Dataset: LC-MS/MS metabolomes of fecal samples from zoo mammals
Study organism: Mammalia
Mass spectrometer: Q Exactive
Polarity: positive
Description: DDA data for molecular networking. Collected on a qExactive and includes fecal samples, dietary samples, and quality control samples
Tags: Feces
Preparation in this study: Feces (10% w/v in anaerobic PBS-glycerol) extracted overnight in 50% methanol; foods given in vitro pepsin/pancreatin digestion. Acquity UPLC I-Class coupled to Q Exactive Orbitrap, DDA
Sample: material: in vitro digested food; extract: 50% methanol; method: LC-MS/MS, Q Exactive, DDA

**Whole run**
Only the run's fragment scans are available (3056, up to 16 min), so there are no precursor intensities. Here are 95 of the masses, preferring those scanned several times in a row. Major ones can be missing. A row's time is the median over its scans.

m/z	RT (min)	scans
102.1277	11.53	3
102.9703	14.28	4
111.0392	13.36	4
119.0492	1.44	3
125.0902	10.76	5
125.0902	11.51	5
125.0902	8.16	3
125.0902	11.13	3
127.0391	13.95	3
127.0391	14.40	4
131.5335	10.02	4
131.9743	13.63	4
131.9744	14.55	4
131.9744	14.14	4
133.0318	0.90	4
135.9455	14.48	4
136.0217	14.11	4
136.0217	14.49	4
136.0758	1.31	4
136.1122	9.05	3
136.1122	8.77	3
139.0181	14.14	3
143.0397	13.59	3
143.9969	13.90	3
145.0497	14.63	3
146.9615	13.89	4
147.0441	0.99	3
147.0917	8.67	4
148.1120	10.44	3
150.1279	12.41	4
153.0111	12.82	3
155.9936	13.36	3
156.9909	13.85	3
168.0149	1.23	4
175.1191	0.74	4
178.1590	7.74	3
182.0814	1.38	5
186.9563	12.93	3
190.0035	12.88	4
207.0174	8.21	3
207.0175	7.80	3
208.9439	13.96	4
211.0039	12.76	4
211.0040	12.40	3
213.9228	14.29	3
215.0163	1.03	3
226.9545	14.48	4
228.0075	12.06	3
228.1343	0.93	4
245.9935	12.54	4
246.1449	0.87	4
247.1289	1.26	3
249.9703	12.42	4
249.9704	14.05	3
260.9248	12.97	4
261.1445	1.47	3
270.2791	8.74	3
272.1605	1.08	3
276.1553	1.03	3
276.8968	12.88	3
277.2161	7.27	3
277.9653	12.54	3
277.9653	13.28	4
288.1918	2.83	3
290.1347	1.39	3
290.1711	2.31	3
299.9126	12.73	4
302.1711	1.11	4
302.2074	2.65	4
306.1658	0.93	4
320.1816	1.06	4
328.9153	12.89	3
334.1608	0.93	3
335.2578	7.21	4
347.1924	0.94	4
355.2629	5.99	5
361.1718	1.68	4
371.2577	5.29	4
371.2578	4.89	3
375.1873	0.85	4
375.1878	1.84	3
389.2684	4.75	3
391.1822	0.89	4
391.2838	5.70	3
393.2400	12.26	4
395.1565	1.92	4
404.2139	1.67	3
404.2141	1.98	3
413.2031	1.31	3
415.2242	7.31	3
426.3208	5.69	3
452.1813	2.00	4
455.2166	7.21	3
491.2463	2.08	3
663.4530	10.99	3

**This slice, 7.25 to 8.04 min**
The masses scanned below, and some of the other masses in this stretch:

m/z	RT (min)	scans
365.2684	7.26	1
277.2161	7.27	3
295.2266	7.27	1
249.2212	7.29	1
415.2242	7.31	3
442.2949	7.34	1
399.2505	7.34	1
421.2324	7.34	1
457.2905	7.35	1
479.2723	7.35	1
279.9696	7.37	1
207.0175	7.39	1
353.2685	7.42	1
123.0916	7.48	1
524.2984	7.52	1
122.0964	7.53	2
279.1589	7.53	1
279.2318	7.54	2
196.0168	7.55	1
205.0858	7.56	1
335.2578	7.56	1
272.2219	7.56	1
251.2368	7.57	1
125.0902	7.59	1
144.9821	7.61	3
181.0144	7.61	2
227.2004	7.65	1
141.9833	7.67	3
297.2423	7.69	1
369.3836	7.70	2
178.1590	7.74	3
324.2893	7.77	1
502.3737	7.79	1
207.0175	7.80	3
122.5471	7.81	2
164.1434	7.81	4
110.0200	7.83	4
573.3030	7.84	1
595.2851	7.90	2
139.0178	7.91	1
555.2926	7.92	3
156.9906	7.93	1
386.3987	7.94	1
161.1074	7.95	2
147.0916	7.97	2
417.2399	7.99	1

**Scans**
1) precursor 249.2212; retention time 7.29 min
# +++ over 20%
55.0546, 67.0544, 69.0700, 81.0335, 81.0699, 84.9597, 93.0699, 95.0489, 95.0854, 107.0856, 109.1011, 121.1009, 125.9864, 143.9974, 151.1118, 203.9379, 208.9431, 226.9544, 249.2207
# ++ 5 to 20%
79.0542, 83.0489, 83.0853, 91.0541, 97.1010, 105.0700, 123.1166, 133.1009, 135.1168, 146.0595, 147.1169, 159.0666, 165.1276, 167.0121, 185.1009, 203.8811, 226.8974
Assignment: Ion formula C17H29O+; adduct and structure open. (p = 1.00).
Peak formulas, by exact mass: 55.0546: C4H7+; 67.0544: C5H7+; 69.0700: C5H9+; 79.0542: C6H7+; 81.0335: C5H5O+; 81.0699: C6H9+; 83.0489: C5H7O+; 83.0853: C6H11+; 91.0541: C7H7+; 93.0699: C7H9+; 95.0489: C6H7O+; 95.0854: C7H11+; 97.1010: C7H13+; 105.0700: C8H9+; 107.0856: C8H11+; 109.1011: C8H13+; 121.1009: C9H13+; 123.1166: C9H15+; 133.1009: C10H13+; 135.1168: C10H15+; 147.1169: C11H15+; 151.1118: C10H15O+ loss of C7H14; 165.1276: C11H17O+ loss of C6H12; 249.2207: precursor

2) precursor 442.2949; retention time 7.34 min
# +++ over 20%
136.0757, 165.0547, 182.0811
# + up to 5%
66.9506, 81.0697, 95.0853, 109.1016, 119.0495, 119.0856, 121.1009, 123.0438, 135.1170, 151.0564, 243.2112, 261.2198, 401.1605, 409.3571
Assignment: Level 3: C27H39NO4 | [M+H]+ | FA 18:3 amide of tyrosine or isomer. The chain is known only by its carbons and double bonds. Class: N-acyl amide.
Peak formulas, by exact mass: 81.0697: C6H9+; 95.0853: C7H11+; 109.1016: C8H13+; 119.0495: C8H7O+; 119.0856: C9H11+; 121.1009: C9H13+; 123.0438: C7H7O2+; 135.1170: C10H15+; 136.0757: C8H10NO+; 165.0547: C9H9O3+; 182.0811: C9H12NO3+; 243.2112: C18H27+

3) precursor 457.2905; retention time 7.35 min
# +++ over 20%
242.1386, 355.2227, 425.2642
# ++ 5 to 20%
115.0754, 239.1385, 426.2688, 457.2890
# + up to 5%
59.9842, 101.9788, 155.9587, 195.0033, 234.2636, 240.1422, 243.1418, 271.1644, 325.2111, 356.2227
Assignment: Best ion formula, uncertain: C23H41N2O7+. (p = 0.64).
Peak formulas, by exact mass: 115.0754: C6H11O2+; 239.1385: C12H19N2O3+; 242.1386: C12H20NO4+; 355.2227: C18H31N2O5+; 425.2642: C22H37N2O6+ loss of CH4O; 457.2890: precursor

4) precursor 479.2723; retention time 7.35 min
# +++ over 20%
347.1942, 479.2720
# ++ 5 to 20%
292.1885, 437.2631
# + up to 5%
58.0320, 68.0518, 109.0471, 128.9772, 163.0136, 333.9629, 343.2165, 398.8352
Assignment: Best ion formula, uncertain: C23H40N2NaO7+. (p = 0.76).
Peak formulas, by exact mass: 292.1885: C15H27NNaO3+; 347.1942: C17H28N2NaO4+; 437.2631: C21H38N2NaO6+ loss of C2H2O; 479.2720: precursor

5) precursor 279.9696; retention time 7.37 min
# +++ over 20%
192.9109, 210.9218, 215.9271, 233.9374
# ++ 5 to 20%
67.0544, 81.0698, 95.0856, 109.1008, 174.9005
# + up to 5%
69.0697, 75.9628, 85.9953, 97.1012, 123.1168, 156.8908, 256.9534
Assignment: Reads as inorganic or metal-containing ion. (p = 0.80)

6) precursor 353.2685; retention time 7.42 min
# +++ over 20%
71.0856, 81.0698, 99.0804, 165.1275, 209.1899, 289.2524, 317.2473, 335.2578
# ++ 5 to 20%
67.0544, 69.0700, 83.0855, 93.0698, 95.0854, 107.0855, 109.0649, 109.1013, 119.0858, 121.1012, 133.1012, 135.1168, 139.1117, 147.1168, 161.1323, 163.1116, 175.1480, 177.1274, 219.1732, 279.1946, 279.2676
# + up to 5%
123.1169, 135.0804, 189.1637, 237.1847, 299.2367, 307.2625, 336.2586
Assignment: C21H37O4+; most likely C21H36O4 as [M+H]+. No structure assigned. (p = 0.91).
Peak formulas, by exact mass: 67.0544: C5H7+; 69.0700: C5H9+; 71.0856: C5H11+; 81.0698: C6H9+; 83.0855: C6H11+; 93.0698: C7H9+; 95.0854: C7H11+; 99.0804: C6H11O+; 107.0855: C8H11+; 109.0649: C7H9O+; 109.1013: C8H13+; 119.0858: C9H11+; 121.1012: C9H13+; 123.1169: C9H15+; 133.1012: C10H13+; 135.1168: C10H15+; 139.1117: C9H15O+; 147.1168: C11H15+; 161.1323: C12H17+; 163.1116: C11H15O+; 165.1275: C11H17O+; 175.1480: C13H19+; 177.1274: C12H17O+; 189.1637: C14H21+; 209.1899: C14H25O+; 237.1847: C15H25O2+; 279.1946: C17H27O3+ loss of C4H10O; 279.2676: C19H35O+ loss of C2H2O3; 289.2524: C20H33O+ loss of CH2O2 + H2O; 299.2367: C21H31O+ loss of 3 H2O; 317.2473: C21H33O2+ loss of 2 H2O; 335.2578: C21H35O3+ loss of H2O

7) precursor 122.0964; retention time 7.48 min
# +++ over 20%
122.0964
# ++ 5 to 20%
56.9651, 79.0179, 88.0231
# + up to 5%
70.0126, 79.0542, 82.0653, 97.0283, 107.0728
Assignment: Best ion formula, uncertain: C8H12N+. This spectrum alone may not be enough to confirm it.

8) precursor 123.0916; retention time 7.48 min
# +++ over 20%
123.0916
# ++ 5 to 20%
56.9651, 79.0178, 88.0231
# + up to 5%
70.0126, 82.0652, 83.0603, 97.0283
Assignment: Best ion formula, uncertain: C7H11N2+. This spectrum alone may not be enough to confirm it.

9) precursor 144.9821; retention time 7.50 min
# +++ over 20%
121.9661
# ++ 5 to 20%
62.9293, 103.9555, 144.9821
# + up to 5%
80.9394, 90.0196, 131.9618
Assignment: Reads as inorganic or metal-containing ion. (p = 0.80)

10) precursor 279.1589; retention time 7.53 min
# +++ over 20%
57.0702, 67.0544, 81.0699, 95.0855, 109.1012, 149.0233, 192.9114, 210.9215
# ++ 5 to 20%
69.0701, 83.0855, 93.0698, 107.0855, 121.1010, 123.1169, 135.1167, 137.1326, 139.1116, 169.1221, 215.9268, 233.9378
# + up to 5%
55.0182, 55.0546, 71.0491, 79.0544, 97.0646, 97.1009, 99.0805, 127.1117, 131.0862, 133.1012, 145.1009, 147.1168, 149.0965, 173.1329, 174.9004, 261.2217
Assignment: Tentatively Dibutyl phthalate, CCCCOC(=O)c1ccccc1C(=O)OCCCC or a related isomer (C16H22O4, [M+H]+). (p = 0.64). Likely class: Benzene and substituted derivatives.
Peak formulas, by exact mass: 55.0182: C3H3O+; 55.0546: C4H7+; 57.0702: C4H9+; 67.0544: C5H7+; 69.0701: C5H9+; 81.0699: C6H9+; 83.0855: C6H11+; 93.0698: C7H9+; 95.0855: C7H11+; 107.0855: C8H11+; 109.1012: C8H13+; 121.1010: C9H13+; 123.1169: C9H15+; 135.1167: C10H15+; 137.1326: C10H17+; 139.1116: C9H15O+; 149.0233: C8H5O3+; 169.1221: C10H17O2+

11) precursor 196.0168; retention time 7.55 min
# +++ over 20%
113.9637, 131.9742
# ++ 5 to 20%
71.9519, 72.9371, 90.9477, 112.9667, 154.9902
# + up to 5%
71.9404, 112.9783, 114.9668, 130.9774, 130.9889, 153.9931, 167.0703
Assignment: Reads as inorganic or metal-containing ion. (p = 0.80)

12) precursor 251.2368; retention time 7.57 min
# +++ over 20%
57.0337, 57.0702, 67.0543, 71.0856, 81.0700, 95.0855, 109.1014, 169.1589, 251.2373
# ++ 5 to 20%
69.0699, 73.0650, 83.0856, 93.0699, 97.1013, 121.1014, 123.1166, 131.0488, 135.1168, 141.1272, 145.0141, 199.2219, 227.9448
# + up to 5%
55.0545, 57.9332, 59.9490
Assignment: Ion formula C17H31O+; adduct and structure open. (p = 1.00). Likely class: Organooxygen compounds.
Peak formulas, by exact mass: 55.0545: C4H7+; 57.0337: C3H5O+; 57.0702: C4H9+; 67.0543: C5H7+; 69.0699: C5H9+; 71.0856: C5H11+; 73.0650: C4H9O+; 81.0700: C6H9+; 83.0856: C6H11+; 93.0699: C7H9+; 95.0855: C7H11+; 97.1013: C7H13+; 109.1014: C8H13+; 121.1014: C9H13+; 123.1166: C9H15+; 135.1168: C10H15+; 141.1272: C9H17O+; 169.1589: C11H21O+ loss of C6H10; 251.2373: precursor

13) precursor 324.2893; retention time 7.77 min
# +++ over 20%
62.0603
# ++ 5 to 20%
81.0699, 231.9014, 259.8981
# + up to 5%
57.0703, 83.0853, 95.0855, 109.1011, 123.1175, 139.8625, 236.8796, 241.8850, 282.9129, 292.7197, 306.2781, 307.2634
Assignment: N-acylethanolamine; NAE 18:2; C20H37NO2; [M+H]+. Double-bond position and branching are not determined.
Peak formulas, by exact mass: 62.0603: C2H8NO+; 81.0699: C6H9+

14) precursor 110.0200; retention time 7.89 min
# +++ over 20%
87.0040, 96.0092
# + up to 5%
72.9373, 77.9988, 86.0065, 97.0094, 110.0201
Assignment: Reads as inorganic or metal-containing ion. (p = 0.92)

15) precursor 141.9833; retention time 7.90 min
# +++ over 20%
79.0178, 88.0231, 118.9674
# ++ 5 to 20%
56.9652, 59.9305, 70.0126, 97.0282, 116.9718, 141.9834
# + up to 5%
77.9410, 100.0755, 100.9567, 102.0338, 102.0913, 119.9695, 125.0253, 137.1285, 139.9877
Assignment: Reads as inorganic or metal-containing ion. This scan alone may not settle the call. (p = 0.78)

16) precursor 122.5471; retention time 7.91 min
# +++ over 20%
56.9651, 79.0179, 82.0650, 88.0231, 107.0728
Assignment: Unknown.

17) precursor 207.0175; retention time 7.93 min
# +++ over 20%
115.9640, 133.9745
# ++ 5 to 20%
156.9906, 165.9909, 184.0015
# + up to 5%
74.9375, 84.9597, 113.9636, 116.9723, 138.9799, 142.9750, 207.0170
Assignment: Reads as inorganic or metal-containing ion. (p = 0.80)

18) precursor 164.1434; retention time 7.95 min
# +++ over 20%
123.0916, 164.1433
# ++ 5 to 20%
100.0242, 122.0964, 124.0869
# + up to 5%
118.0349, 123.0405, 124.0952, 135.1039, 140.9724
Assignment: C11H18N+; most likely C11H17N as [M+H]+. No structure assigned.

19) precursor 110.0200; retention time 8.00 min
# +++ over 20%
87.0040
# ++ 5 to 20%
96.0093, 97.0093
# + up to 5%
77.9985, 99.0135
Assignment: Reads as inorganic or metal-containing ion. This scan alone may not settle the call. (p = 0.90)

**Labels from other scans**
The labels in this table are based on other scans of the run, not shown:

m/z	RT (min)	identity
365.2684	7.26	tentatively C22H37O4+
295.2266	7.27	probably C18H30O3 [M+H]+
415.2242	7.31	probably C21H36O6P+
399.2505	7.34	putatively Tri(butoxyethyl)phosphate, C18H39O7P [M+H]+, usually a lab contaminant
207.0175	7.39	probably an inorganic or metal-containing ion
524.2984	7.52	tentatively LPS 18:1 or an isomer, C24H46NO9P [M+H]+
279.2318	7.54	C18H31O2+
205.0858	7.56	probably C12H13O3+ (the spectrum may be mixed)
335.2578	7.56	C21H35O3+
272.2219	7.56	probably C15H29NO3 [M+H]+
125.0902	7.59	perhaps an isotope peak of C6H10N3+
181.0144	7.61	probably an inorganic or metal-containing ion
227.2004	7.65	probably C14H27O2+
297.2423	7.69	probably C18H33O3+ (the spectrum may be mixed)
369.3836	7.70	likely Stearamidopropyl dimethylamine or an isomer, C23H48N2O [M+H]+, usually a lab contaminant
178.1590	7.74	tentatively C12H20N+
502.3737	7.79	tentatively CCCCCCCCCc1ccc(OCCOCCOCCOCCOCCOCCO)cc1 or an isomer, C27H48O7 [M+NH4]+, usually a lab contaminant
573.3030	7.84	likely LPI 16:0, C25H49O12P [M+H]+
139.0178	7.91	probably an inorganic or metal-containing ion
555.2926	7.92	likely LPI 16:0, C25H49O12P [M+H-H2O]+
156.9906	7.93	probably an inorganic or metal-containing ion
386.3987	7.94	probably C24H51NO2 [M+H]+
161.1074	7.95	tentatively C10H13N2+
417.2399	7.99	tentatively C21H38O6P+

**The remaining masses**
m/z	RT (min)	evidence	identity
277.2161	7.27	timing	probably [M+H-H2O]+ of the molecule that gives 295.2266 (C18H30O3)
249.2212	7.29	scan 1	C17H29O+
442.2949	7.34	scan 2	tentatively FA 18:3 amide of tyrosine or an isomer, C27H39NO4 [M+H]+
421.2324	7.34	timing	probably [M+Na]+ of the molecule that gives 399.2505 (putatively Tri(butoxyethyl)phosphate), usually a lab contaminant
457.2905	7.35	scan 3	tentatively C23H41N2O7+
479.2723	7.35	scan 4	tentatively C23H40N2NaO7+
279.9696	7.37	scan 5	probably an inorganic or metal-containing ion
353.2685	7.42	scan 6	probably C21H36O4 [M+H]+
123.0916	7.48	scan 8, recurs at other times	tentatively C7H11N2+ (perhaps background, or a peak's tail)
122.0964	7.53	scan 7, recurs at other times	tentatively C8H12N+ (perhaps background, or a peak's tail)
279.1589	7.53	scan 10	tentatively Dibutyl phthalate or an isomer, C16H22O4 [M+H]+, usually a lab contaminant
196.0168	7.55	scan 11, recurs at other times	probably an inorganic or metal-containing ion (perhaps background, or a peak's tail)
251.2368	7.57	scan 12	C17H31O+
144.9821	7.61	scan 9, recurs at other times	probably an inorganic or metal-containing ion (perhaps background, or a peak's tail)
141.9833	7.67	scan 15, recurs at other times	probably an inorganic or metal-containing ion (perhaps background, or a peak's tail)
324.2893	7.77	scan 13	NAE 18:2, C20H37NO2 [M+H]+
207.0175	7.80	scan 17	probably an inorganic or metal-containing ion
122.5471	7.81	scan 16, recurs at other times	unlabelled (perhaps background, or a peak's tail)
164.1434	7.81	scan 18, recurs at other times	probably C11H17N [M+H]+ (perhaps background, or a peak's tail)
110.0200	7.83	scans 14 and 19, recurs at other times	probably an inorganic or metal-containing ion (perhaps background, or a peak's tail)
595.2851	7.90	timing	probably [M+Na]+ of the molecule that gives 573.3030 (likely LPI 16:0)
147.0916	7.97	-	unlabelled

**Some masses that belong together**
- At 7.27 min, 2 masses probably come from one molecule, C18H30O3: 295.2266 [M+H]+ and 277.2161 [M+H-H2O]+.
- At 7.34 min, 2 masses probably come from one molecule, putatively Tri(butoxyethyl)phosphate (C18H39O7P), usually a lab contaminant: 399.2505 [M+H]+ and 421.2324 [M+Na]+.
- At 7.84 min, 2 masses probably come from one molecule, likely LPI 16:0 (C25H49O12P): 573.3030 [M+H]+ and 595.2851 [M+Na]+.